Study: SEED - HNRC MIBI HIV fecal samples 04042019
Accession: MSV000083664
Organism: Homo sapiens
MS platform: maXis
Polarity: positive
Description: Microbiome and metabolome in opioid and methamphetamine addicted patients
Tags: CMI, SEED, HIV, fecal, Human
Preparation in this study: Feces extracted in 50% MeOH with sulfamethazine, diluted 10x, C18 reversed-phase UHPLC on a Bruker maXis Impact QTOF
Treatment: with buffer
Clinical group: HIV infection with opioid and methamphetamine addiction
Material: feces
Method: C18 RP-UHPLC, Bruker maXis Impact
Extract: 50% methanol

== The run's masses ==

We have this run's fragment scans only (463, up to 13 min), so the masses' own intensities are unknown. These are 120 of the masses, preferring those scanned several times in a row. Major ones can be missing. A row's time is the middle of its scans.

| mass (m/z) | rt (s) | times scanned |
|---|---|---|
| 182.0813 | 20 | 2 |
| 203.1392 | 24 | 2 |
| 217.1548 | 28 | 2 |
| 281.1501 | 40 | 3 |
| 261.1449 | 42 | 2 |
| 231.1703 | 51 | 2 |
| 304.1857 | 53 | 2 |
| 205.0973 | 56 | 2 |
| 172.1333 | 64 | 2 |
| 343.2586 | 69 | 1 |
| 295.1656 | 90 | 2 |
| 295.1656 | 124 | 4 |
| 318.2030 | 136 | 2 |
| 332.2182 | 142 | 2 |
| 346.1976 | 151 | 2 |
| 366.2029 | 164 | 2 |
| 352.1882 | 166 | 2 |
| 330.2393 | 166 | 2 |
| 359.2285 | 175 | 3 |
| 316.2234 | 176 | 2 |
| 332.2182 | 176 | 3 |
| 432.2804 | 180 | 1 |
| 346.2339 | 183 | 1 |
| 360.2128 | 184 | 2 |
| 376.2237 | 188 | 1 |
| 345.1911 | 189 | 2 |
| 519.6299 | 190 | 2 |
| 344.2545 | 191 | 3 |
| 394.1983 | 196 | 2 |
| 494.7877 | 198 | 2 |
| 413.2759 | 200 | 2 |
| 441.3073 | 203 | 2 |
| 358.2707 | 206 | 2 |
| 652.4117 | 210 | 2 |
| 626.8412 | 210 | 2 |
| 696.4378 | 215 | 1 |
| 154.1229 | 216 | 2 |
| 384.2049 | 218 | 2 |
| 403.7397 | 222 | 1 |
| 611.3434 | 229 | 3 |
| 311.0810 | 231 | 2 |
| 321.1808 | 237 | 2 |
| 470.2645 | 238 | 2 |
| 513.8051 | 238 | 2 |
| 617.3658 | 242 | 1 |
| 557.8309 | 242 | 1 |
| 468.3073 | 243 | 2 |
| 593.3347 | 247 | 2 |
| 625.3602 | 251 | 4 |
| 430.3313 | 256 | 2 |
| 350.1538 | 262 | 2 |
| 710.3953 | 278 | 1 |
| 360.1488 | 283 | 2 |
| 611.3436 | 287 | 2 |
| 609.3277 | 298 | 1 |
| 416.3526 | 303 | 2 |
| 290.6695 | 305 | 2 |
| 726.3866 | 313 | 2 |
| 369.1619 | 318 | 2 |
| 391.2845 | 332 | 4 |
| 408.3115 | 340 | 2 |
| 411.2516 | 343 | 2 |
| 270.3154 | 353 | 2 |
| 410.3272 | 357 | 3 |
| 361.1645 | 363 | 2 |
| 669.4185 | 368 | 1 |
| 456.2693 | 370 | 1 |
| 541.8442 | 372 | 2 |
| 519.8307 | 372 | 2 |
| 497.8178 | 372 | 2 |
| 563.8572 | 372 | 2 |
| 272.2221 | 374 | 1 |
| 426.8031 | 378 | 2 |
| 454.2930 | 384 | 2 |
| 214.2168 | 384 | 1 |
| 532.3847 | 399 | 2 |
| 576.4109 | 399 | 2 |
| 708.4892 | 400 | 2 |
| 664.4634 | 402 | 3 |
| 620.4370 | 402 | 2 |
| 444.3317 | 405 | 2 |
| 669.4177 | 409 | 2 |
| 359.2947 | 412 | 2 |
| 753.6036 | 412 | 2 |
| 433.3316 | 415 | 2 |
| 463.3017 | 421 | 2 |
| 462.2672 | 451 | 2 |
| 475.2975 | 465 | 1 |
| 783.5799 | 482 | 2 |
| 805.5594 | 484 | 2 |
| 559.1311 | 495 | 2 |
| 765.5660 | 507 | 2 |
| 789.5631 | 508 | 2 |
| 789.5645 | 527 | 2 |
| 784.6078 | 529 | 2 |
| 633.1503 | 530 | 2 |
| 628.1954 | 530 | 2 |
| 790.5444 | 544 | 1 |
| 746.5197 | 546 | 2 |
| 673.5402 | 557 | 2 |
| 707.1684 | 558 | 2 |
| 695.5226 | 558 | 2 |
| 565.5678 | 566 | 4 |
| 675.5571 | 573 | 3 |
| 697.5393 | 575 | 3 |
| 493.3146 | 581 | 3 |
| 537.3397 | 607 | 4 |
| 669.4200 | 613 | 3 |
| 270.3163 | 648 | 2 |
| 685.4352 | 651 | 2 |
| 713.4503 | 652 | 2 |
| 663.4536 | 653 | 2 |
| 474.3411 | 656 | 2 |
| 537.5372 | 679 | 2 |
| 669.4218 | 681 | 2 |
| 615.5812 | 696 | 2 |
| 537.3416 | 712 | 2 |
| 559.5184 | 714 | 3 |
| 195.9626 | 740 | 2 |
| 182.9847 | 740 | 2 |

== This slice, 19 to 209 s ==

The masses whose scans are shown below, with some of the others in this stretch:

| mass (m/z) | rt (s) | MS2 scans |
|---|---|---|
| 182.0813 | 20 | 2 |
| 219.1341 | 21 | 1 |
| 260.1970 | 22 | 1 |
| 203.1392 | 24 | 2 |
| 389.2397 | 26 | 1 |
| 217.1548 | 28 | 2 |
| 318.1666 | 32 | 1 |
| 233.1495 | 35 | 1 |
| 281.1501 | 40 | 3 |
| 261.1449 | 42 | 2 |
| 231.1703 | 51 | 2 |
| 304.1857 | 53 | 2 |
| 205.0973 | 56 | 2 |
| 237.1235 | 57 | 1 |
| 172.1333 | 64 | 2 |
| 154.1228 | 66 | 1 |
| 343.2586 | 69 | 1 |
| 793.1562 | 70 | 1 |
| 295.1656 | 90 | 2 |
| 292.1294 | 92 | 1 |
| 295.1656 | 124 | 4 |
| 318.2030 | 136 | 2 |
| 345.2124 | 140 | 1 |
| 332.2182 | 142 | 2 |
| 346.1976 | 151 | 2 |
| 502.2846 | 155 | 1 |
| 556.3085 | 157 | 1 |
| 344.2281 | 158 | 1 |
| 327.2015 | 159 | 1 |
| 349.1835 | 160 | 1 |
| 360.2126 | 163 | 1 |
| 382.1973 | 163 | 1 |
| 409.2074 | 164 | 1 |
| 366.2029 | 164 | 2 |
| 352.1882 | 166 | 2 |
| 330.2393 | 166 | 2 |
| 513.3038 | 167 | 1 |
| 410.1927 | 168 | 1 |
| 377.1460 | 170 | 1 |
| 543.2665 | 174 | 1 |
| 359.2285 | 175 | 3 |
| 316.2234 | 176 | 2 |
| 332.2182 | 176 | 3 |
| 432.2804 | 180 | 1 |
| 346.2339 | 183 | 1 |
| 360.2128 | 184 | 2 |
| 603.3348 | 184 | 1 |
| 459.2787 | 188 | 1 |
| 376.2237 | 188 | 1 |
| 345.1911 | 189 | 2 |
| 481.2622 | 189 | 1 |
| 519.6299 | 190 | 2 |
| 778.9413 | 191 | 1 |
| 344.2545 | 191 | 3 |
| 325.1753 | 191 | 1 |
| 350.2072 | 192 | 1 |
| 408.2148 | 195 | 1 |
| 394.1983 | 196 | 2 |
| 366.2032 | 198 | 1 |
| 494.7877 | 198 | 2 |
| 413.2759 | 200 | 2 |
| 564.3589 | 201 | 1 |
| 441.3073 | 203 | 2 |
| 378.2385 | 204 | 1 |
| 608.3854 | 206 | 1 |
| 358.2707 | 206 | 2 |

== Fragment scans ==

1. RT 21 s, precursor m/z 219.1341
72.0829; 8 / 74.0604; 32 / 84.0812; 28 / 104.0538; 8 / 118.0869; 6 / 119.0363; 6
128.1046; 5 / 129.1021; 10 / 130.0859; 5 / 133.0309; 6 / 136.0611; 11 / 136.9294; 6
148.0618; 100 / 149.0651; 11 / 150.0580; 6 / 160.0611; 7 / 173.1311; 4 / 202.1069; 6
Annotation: Best ion formula, uncertain: C9H19N2O4+. A better scan would help confirm this.

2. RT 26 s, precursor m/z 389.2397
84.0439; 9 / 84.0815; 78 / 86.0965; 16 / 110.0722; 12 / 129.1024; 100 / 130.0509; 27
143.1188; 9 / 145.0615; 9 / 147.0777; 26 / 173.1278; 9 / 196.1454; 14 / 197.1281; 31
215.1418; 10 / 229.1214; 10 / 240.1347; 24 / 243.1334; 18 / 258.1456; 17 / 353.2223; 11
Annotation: Ion C17H33N4O6+, likely [M+H]+ of C17H32N4O6; structure open.
Peak assignments:
  84.0439 C4H6NO+
  84.0815 C5H10N+
  86.0965 C5H12N+
  110.0722 C5H8N3+
  129.1024 C6H13N2O+
  130.0509 C5H8NO3+
  143.1188 C7H15N2O+
  145.0615 C5H9N2O3+
  173.1278 C8H17N2O2+
  196.1454 C10H18N3O+
  197.1281 C10H17N2O2+
  240.1347 C11H18N3O3+
  243.1334 C11H19N2O4+
  258.1456 C11H20N3O4+
Chance of each structure for C17H32N4O6 [M+H]+:
  Lys-Glu-Ile, CCC(C)C(NC(=O)C(CCC(=O)O)NC(=O)C(N)CCCCN)C(=O)O 0.08
  Lys-Glu-Leu, CC(C)CC(NC(=O)C(CCC(=O)O)NC(=O)C(N)CCCCN)C(=O)O 0.08
  none of these 0.84

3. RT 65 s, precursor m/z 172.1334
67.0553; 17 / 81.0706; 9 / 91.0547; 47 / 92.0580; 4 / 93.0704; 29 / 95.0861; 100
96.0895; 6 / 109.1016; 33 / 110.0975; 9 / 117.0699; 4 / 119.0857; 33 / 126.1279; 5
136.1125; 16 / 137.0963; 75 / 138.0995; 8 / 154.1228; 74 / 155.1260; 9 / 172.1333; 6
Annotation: C9H17NO2, seen as [M+H]+. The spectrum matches gabapentin, NCC1(CC(=O)O)CCCCC1 (MSI level 2). Belongs to Carboxylic acids and derivatives.
Peak assignments:
  67.0553 C5H7+
  81.0706 C6H9+
  91.0547 C7H7+
  93.0704 C7H9+
  95.0861 C7H11+
  109.1016 C8H13+
  110.0975 C7H12N+
  119.0857 C9H11+
  126.1279 C8H16N+
  136.1125 C9H14N+
  137.0963 C9H13O+
  154.1228 C9H16NO+
  172.1333 C9H18NO2+ (precursor)

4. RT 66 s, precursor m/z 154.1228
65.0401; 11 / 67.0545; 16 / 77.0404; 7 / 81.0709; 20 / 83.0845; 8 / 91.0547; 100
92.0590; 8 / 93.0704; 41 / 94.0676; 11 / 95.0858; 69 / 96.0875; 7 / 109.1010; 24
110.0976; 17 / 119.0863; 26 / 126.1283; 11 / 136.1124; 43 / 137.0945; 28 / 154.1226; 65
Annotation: Appears at about the same time as scan 3, and the two masses fit one molecule, C9H17NO2, as [M+H]+ there and [M+H-H2O]+ here. Tentatively gabapentin, NCC1(CC(=O)O)CCCCC1 (C9H17NO2, [M+H-H2O]+).
Peak assignments:
  67.0545 C5H7+
  81.0709 C6H9+
  91.0547 C7H7+
  93.0704 C7H9+
  95.0858 C7H11+
  109.1010 C8H13+
  119.0863 C9H11+
  126.1283 C8H16N+
  136.1124 C9H14N+
  154.1226 C9H16NO+ (precursor)
Chance of each structure for C9H17NO2 [M+H-H2O]+:
  gabapentin, NCC1(CC(=O)O)CCCCC1 0.67
  none of these 0.33

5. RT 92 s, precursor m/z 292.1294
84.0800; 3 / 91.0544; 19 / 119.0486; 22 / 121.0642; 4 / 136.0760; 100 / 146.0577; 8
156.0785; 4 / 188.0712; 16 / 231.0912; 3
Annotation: Ion C14H18N3O4+, likely [M+H]+ of C14H17N3O4; structure open.
Peak assignments:
  91.0544 C7H7+
  119.0486 C8H7O+
  136.0760 C8H10NO+
  188.0712 C11H10NO2+

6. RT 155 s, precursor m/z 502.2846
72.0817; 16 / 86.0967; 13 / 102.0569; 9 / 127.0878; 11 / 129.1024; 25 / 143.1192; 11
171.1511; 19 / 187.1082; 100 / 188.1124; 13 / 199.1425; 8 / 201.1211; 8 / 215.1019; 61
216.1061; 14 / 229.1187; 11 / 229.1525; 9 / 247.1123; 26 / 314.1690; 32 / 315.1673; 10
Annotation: Small ions: 129.1024 C6H13N2O+, 86.0967 C5H12N+. No formula scored well. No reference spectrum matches.

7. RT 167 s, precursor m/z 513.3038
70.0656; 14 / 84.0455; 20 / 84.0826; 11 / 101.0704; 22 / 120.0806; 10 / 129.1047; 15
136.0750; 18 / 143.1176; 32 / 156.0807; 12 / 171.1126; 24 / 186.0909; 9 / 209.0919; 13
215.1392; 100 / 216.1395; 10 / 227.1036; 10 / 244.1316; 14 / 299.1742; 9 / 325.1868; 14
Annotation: Ion C23H41N6O7+, likely [M+H]+ of C23H40N6O7; structure open. A better scan would help confirm this.
Peak assignments:
  70.0656 C4H8N+
  84.0455 C4H6NO+
  101.0704 C4H9N2O+
  120.0806 C8H10N+
  136.0750 C8H10NO+
  143.1176 C7H15N2O+
  156.0807 C11H10N+
  171.1126 C8H15N2O2+
  186.0909 C12H12NO+
  209.0919 C10H13N2O3+
  215.1392 C10H19N2O3+
  216.1395 C14H18NO+
  325.1868 C15H25N4O4+

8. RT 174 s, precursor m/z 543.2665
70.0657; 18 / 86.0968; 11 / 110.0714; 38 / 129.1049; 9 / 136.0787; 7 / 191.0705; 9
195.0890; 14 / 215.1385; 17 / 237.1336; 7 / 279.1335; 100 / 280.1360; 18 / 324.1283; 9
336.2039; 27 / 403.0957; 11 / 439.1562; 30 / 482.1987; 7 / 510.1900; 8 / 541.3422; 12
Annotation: Small ions: 110.0714 C5H8N3+, 86.0968 C5H12N+, 70.0657 C4H8N+. Commonly read as 110.0714 (histidine immonium), 70.0657 (proline immonium), though other structures fit. No formula scored well. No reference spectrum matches.

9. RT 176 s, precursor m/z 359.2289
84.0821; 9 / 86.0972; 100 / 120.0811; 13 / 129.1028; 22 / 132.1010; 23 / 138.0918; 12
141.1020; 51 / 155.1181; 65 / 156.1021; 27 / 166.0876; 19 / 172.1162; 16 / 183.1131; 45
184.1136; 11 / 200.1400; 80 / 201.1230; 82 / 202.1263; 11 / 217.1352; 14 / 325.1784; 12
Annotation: [M+H]+ of C16H30N4O5; a weak lead is Asn-Leu-Ile, CCC(C)C(NC(=O)C(CC(C)C)NC(=O)C(N)CC(N)=O)C(=O)O or something close to it. Likely class: Polypeptides.
Peak assignments:
  86.0972 C5H12N+
  120.0811 C8H10N+
  129.1028 C6H13N2O+
  138.0918 C8H12NO+
  141.1020 C7H13N2O+
  155.1181 C8H15N2O+
  156.1021 C8H14NO2+
  183.1131 C9H15N2O2+
  200.1400 C9H18N3O2+
  201.1230 C9H17N2O3+

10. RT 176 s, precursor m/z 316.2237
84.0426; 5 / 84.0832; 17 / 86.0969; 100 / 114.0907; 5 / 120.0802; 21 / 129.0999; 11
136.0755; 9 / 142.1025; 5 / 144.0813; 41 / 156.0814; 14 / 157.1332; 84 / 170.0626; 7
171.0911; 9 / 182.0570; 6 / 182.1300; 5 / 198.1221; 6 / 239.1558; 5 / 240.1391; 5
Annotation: Ion C15H30N3O4+, likely [M+H]+ of C15H29N3O4; structure open.
Peak assignments:
  86.0969 C5H12N+
  114.0907 C6H12NO+
  120.0802 C8H10N+
  136.0755 C8H10NO+
  144.0813 C10H10N+
  156.0814 C11H10N+
  157.1332 C8H17N2O+
  171.0911 C11H11N2+

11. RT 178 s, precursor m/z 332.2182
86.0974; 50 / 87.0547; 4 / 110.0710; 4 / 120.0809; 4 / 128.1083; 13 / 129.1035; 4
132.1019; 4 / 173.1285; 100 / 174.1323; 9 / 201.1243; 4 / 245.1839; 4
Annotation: Ion C15H30N3O5+, likely [M+H]+ of C15H29N3O5; structure open. Likely class: Carboxylic acids and derivatives. A better scan would help confirm this.
Peak assignments:
  86.0974 C5H12N+
  132.1019 C6H14NO2+
  173.1285 C8H17N2O2+
  201.1243 C9H17N2O3+
Chance of each structure for C15H29N3O5 [M+H]+:
  Ser-Leu-Leu, CC(C)CC(NC(=O)C(CC(C)C)NC(=O)C(N)CO)C(=O)O 0.06
  Ser-Leu-Ile, CCC(C)C(NC(=O)C(CC(C)C)NC(=O)C(N)CO)C(=O)O 0.04
  Ser-Ile-Ile, CCC(C)C(NC(=O)C(NC(=O)C(N)CO)C(C)CC)C(=O)O 0.04
  Ser-Ile-Leu, CCC(C)C(NC(=O)C(N)CO)C(=O)NC(CC(C)C)C(=O)O 0.03
  none of these 0.83

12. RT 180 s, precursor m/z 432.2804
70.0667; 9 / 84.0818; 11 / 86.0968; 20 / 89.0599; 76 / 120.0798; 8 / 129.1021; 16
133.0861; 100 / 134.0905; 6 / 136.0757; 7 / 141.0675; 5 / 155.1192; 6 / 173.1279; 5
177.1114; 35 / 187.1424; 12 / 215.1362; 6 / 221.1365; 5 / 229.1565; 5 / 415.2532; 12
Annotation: Composition C18H42NO10+; not identified further. Likely class: Organooxygen compounds. A better scan would help confirm this.
Peak assignments:
  89.0599 C4H9O2+
  133.0861 C6H13O3+
  415.2532 C18H39O10+

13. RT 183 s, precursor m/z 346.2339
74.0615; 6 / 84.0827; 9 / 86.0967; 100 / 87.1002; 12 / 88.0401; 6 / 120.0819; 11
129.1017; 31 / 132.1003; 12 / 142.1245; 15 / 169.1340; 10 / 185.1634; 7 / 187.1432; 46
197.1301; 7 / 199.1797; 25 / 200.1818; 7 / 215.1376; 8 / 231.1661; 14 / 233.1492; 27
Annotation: Best ion formula, uncertain: C16H32N3O5+. This spectrum alone may not be enough to confirm it.
Peak assignments:
  86.0967 C5H12N+
  88.0401 C3H6NO2+
  120.0819 C8H10N+
  129.1017 C6H13N2O+
  169.1340 C9H17N2O+
  233.1492 C10H21N2O4+

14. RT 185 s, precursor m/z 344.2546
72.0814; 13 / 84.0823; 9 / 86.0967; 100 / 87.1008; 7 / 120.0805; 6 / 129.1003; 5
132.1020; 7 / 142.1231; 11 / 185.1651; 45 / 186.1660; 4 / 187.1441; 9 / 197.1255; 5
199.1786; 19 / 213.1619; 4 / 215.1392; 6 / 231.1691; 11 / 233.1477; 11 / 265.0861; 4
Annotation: Ion C17H34N3O4+, likely [M+H]+ of C17H33N3O4; structure open. Likely class: Polypeptides.
Peak assignments:
  72.0814 C4H10N+
  86.0967 C5H12N+
  120.0805 C8H10N+
  132.1020 C6H14NO2+
  142.1231 C8H16NO+
  185.1651 C10H21N2O+
  187.1441 C9H19N2O2+
  215.1392 C10H19N2O3+
Chance of each structure for C17H33N3O4 [M+H]+:
  Val-Ile-Ile, CCC(C)C(NC(=O)C(NC(=O)C(N)C(C)C)C(C)CC)C(=O)O 0.06
  Val-Ile-Leu, CCC(C)C(NC(=O)C(N)C(C)C)C(=O)NC(CC(C)C)C(=O)O 0.04
  Val-Leu-Ile, CCC(C)C(NC(=O)C(CC(C)C)NC(=O)C(N)C(C)C)C(=O)O 0.03
  none of these 0.87

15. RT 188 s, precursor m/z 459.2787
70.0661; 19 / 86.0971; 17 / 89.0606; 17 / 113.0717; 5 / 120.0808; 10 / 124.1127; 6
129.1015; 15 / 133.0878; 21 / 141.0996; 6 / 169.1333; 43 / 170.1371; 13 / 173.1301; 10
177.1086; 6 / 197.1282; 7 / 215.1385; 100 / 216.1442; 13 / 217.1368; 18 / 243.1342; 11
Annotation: Small ions: 169.1333 C9H17N2O+, 124.1127 C8H14N+, 120.0808 C8H10N+, 86.0971 C5H12N+. Commonly read as 86.0971 (leucine or isoleucine immonium), though other structures fit. No formula scored well. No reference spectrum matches.

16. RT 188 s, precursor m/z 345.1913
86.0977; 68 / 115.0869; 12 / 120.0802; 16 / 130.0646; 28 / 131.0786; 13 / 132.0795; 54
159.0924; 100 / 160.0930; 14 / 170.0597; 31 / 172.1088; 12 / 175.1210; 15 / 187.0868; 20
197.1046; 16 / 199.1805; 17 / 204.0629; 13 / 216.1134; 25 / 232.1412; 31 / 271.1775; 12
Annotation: Small ions: 159.0924 C10H11N2+, 115.0869 C5H11N2O+. Commonly read as 159.0924 (tryptophan immonium), though other structures fit. No formula scored well. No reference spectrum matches.

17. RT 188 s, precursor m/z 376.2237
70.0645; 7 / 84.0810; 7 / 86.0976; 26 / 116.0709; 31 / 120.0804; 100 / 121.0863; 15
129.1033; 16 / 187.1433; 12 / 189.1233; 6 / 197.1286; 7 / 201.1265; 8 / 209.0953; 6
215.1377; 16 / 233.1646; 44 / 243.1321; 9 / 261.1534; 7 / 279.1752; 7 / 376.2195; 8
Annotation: [M+H]+ of C20H29N3O4; a weak lead is Leu-Phe-Pro, CC(C)CC(N)C(=O)NC(Cc1ccccc1)C(=O)N1CCCC1C(=O)O or something close to it.
Peak assignments:
  70.0645 C4H8N+
  84.0810 C5H10N+
  116.0709 C5H10NO2+
  120.0804 C8H10N+
  129.1033 C6H13N2O+
  189.1233 C8H17N2O3+
  197.1286 C10H17N2O2+
  233.1646 C14H21N2O+
  376.2195 C20H30N3O4+ (precursor)
Chance of each structure for C20H29N3O4 [M+H]+:
  Leu-Phe-Pro, CC(C)CC(N)C(=O)NC(Cc1ccccc1)C(=O)N1CCCC1C(=O)O 0.24
  Ile-Phe-Pro, CCC(C)C(N)C(=O)NC(Cc1ccccc1)C(=O)N1CCCC1C(=O)O 0.09
  Phe-Leu-Pro, CC(C)CC(NC(=O)C(N)Cc1ccccc1)C(=O)N1CCCC1C(=O)O 0.04
  Phe-Ile-Pro, CCC(C)C(NC(=O)C(N)Cc1ccccc1)C(=O)N1CCCC1C(=O)O 0.04
  none of these 0.59

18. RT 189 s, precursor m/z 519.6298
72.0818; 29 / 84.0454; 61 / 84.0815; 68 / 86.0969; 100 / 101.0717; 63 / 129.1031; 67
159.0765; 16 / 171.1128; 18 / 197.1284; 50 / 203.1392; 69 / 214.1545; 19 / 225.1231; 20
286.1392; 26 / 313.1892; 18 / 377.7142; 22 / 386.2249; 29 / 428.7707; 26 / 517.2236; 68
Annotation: Small ions: 171.1128 C8H15N2O2+, 159.0765 C6H11N2O3+, 86.0969 C5H12N+. Commonly read as 86.0969 (leucine or isoleucine immonium), though other structures fit. No formula scored well. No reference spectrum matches.

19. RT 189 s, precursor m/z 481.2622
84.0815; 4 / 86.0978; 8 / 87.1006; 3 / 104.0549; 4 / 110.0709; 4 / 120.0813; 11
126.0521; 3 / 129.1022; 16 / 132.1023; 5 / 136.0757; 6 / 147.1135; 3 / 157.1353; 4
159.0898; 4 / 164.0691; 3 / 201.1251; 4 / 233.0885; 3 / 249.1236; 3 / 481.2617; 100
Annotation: Small ions: 147.1135 C6H15N2O2+, 136.0757 C8H10NO+, 132.1023 C6H14NO2+, 129.1022 C6H13N2O+, 120.0813 C8H10N+, 110.0709 C5H8N3+. Commonly read as 136.0757 (tyrosine immonium), 120.0813 (phenylalanine immonium), 110.0709 (histidine immonium), though other structures fit. No formula scored well. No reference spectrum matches.

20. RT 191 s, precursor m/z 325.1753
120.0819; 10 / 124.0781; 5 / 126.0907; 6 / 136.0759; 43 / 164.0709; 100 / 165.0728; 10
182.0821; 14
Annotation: Best ion formula, uncertain: C16H25N2O5+. This spectrum alone may not be enough to confirm it.
Peak assignments:
  120.0819 C8H10N+
  126.0907 C7H12NO+
  136.0759 C8H10NO+
  164.0709 C9H10NO2+
  182.0821 C9H12NO3+

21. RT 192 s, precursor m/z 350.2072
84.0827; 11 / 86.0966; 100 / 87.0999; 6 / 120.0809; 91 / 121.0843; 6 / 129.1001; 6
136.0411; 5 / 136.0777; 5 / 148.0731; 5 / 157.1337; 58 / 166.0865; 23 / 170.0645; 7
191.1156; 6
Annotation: [M+H]+ of C18H27N3O4; a weak lead is Ile-Ala-Phe, CCC(C)C(N)C(=O)NC(C)C(=O)NC(Cc1ccccc1)C(=O)O or something close to it. Likely class: Polypeptides.
Peak assignments:
  86.0966 C5H12N+
  120.0809 C8H10N+
  157.1337 C8H17N2O+
  166.0865 C9H12NO2+

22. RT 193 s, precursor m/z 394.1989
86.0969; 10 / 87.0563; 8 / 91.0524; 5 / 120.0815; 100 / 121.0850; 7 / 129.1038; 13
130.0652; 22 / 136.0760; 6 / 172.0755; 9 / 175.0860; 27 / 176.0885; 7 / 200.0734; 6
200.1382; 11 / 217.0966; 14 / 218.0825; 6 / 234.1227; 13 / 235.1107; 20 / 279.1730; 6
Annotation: Ion C19H28N3O6+, likely [M+H]+ of C19H27N3O6; structure open. Likely class: Polypeptides.
Peak assignments:
  86.0969 C5H12N+
  87.0563 C3H7N2O+
  120.0815 C8H10N+
  130.0652 C9H8N+
  136.0760 C8H10NO+
  172.0755 C11H10NO+
  175.0860 C10H11N2O+
  217.0966 C12H13N2O2+
  218.0825 C12H12NO3+
Chance of each structure for C19H27N3O6 [M+H]+:
  Asp-Phe-Ile, CCC(C)C(NC(=O)C(Cc1ccccc1)NC(=O)C(N)CC(=O)O)C(=O)O 0.08
  Asp-Phe-Leu, CC(C)CC(NC(=O)C(Cc1ccccc1)NC(=O)C(N)CC(=O)O)C(=O)O 0.06
  none of these 0.86

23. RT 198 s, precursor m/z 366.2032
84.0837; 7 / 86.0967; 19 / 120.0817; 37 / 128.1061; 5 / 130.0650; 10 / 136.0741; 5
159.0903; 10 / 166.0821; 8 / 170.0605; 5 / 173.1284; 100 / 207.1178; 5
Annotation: [M+H]+ of C18H27N3O5; a weak lead is Ser-Leu-Phe, CC(C)CC(NC(=O)C(N)CO)C(=O)NC(Cc1ccccc1)C(=O)O or something close to it. Likely class: Polypeptides.
Peak assignments:
  86.0967 C5H12N+
  120.0817 C8H10N+
  130.0650 C9H8N+
  166.0821 C4H12N3O4+
  170.0605 C11H8NO+
  173.1284 C8H17N2O2+
  207.1178 C16H15+
Chance of each structure for C18H27N3O5 [M+H]+:
  Ser-Leu-Phe, CC(C)CC(NC(=O)C(N)CO)C(=O)NC(Cc1ccccc1)C(=O)O 0.26
  Ser-Ile-Phe, CCC(C)C(NC(=O)C(N)CO)C(=O)NC(Cc1ccccc1)C(=O)O 0.07
  none of these 0.67

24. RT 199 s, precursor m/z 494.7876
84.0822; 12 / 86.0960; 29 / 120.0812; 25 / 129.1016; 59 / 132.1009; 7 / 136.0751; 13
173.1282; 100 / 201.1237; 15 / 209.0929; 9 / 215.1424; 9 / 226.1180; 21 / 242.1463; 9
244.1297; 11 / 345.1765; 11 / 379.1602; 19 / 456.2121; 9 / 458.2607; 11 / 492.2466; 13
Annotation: Small ions: 120.0812 C8H10N+, 86.0960 C5H12N+. Commonly read as 120.0812 (phenylalanine immonium), 86.0960 (leucine or isoleucine immonium), though other structures fit. No formula scored well. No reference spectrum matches.

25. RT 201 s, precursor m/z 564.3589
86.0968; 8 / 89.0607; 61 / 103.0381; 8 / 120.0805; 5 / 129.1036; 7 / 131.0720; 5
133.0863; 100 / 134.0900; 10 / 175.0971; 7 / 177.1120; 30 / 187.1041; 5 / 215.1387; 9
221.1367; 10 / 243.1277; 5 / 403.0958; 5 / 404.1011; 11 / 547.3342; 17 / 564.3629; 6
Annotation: [M+NH4]+ of C24H50O13, probably dodecaethylene glycol, OCCOCCOCCOCCOCCOCCOCCOCCOCCOCCOCCOCCO. A better scan would help confirm this.
Peak assignments:
  89.0607 C4H9O2+ (*CCOCCO)
  133.0863 C6H13O3+ (*CCOCCOCCO)
  175.0971 C8H15O4+
  177.1120 C8H17O4+ (*CCOCCOCCOCCO)
  547.3342 C24H51O13+
  564.3629 C24H54NO13+ (precursor)
Chance of each structure for C24H50O13 [M+NH4]+:
  dodecaethylene glycol, OCCOCCOCCOCCOCCOCCOCCOCCOCCOCCOCCOCCO 0.76
  COC(COCCOCCOCCOCCOCCOCCOCCOCCOCCOCCO)OC 0.06
  OCCOCCOCCOCCOCCOCCCCOCCOCCOCCOCCOCCOO 0.04
  none of these 0.14

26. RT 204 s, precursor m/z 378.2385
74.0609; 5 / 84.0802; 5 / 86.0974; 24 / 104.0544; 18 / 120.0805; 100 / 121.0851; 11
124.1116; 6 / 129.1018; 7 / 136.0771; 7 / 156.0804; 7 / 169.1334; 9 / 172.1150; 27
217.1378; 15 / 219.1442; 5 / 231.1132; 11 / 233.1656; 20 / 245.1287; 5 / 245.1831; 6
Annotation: Ion C20H32N3O4+, likely [M+H]+ of C20H31N3O4; structure open.
Peak assignments:
  74.0609 C3H8NO+
  84.0802 C5H10N+
  86.0974 C5H12N+
  120.0805 C8H10N+
  124.1116 C8H14N+
  129.1018 C6H13N2O+
  156.0804 C11H10N+
  169.1334 C9H17N2O+
  231.1132 C13H15N2O2+
  233.1656 C14H21N2O+
  245.1287 C14H17N2O2+
Chance of each structure for C20H31N3O4 [M+H]+:
  Ile-Phe-Val, CCC(C)C(N)C(=O)NC(Cc1ccccc1)C(=O)NC(C(=O)O)C(C)C 0.06
  Leu-Phe-Val, CC(C)CC(N)C(=O)NC(Cc1ccccc1)C(=O)NC(C(=O)O)C(C)C 0.05
  none of these 0.89

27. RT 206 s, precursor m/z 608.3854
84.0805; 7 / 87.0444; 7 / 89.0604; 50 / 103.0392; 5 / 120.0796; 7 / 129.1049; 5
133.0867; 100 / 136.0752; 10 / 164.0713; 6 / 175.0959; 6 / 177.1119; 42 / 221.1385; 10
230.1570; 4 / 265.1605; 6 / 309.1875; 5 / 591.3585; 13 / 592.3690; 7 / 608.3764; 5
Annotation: [M+NH4]+ of C26H54O14, probably HO-PEG13-OH, OCCOCCOCCOCCOCCOCCOCCOCCOCCOCCOCCOCCOCCO. Likely class: Organooxygen compounds.
Peak assignments:
  87.0444 C4H7O2+
  89.0604 C4H9O2+ (*CCOCCO)
  103.0392 C4H7O3+
  133.0867 C6H13O3+ (*CCOCCOCCO)
  164.0713 C9H10NO2+
  175.0959 C8H15O4+
  177.1119 C8H17O4+ (*CCOCCOCCOCCO)
  221.1385 C10H21O5+ (*CCOCCOCCOCCOCCO)
  591.3585 C26H55O14+
Chance of each structure for C26H54O14 [M+NH4]+:
  HO-PEG13-OH, OCCOCCOCCOCCOCCOCCOCCOCCOCCOCCOCCOCCOCCO 0.82
  none of these 0.18

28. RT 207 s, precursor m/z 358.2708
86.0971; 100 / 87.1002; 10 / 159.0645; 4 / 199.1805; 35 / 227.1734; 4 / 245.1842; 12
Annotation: Ion C18H36N3O4+, likely [M+H]+ of C18H35N3O4; structure open.
Peak assignments:
  86.0971 C5H12N+
  199.1805 C11H23N2O+
Chance of each structure for C18H35N3O4 [M+H]+:
  Leu-leu-leu, CC(C)CC(N)C(=O)NC(CC(C)C)C(=O)NC(CC(C)C)C(=O)O 0.15
  Ile-Ile-Ile, CCC(C)C(N)C(=O)NC(C(=O)NC(C(=O)O)C(C)CC)C(C)CC 0.04
  none of these 0.81

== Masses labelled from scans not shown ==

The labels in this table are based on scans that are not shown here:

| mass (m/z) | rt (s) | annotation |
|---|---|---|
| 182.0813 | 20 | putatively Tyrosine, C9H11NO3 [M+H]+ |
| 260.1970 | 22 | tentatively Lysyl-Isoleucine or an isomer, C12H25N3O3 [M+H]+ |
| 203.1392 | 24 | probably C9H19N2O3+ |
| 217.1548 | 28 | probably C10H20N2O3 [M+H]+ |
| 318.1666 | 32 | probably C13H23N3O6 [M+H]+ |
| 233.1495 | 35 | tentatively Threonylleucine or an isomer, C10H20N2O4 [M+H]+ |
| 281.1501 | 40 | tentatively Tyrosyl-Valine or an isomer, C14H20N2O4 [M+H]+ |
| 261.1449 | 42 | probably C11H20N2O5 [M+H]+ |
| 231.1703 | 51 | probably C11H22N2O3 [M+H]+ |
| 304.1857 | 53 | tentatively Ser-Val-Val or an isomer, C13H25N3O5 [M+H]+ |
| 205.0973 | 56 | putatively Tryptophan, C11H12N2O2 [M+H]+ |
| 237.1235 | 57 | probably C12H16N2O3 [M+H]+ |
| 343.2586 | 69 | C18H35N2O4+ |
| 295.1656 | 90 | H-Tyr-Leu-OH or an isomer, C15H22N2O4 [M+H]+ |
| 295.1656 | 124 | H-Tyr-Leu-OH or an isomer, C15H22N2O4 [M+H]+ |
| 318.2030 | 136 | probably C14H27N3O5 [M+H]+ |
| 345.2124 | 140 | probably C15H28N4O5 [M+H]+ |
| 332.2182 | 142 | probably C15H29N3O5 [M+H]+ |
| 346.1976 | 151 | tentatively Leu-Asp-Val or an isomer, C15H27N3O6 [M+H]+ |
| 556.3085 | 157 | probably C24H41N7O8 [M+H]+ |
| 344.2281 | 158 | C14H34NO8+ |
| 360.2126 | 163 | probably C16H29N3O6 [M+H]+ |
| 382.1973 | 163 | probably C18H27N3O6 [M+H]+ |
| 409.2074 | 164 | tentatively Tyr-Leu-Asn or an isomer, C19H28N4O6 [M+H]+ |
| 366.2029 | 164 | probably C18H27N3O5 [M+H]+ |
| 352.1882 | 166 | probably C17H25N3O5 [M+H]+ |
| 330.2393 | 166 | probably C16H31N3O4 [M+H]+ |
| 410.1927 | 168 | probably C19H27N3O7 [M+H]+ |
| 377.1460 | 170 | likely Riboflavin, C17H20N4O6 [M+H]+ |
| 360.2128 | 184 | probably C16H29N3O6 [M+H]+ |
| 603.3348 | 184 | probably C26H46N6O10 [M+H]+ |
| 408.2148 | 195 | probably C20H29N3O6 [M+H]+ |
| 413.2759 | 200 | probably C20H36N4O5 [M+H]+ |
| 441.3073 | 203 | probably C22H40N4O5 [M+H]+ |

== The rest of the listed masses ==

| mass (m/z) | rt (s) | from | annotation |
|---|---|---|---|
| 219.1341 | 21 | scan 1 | tentatively C9H19N2O4+ |
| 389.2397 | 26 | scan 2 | probably C17H32N4O6 [M+H]+ |
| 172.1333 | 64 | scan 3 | putatively gabapentin, C9H17NO2 [M+H]+ |
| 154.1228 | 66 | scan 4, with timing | probably [M+H-H2O]+ of the molecule that gives 172.1333 (putatively gabapentin) |
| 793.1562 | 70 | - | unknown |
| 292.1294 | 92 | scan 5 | probably C14H17N3O4 [M+H]+ |
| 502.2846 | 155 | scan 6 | unknown |
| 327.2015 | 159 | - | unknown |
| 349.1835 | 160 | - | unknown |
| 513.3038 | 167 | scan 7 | probably C23H40N6O7 [M+H]+ |
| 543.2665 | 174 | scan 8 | unknown |
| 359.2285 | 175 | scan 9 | tentatively Asn-Leu-Ile or an isomer, C16H30N4O5 [M+H]+ |
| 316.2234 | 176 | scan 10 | probably C15H29N3O4 [M+H]+ |
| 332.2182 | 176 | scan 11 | probably C15H29N3O5 [M+H]+ |
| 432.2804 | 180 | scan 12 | probably C18H42NO10+ |
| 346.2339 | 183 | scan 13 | tentatively C16H32N3O5+ |
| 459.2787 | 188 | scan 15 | unknown |
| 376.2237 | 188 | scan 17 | tentatively Leu-Phe-Pro or an isomer, C20H29N3O4 [M+H]+ |
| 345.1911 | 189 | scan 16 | unknown |
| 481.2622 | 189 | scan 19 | unknown |
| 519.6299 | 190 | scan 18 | unknown |
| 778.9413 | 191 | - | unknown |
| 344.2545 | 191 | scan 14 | probably C17H33N3O4 [M+H]+ |
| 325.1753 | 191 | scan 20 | tentatively C16H25N2O5+ |
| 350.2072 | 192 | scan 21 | tentatively Ile-Ala-Phe or an isomer, C18H27N3O4 [M+H]+ |
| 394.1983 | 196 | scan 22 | probably C19H27N3O6 [M+H]+ |
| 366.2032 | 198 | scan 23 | tentatively Ser-Leu-Phe or an isomer, C18H27N3O5 [M+H]+ |
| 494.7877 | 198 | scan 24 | unknown |
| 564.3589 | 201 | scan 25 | likely dodecaethylene glycol, C24H50O13 [M+NH4]+, usually a lab contaminant |
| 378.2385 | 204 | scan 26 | probably C20H31N3O4 [M+H]+ |
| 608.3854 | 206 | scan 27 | likely HO-PEG13-OH, C26H54O14 [M+NH4]+, usually a lab contaminant |
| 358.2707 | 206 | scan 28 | probably C18H35N3O4 [M+H]+ |

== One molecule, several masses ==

- At 64 s, 2 masses probably come from one molecule, putatively gabapentin (C9H17NO2): 172.1333 [M+H]+ and 154.1228 [M+H-H2O]+.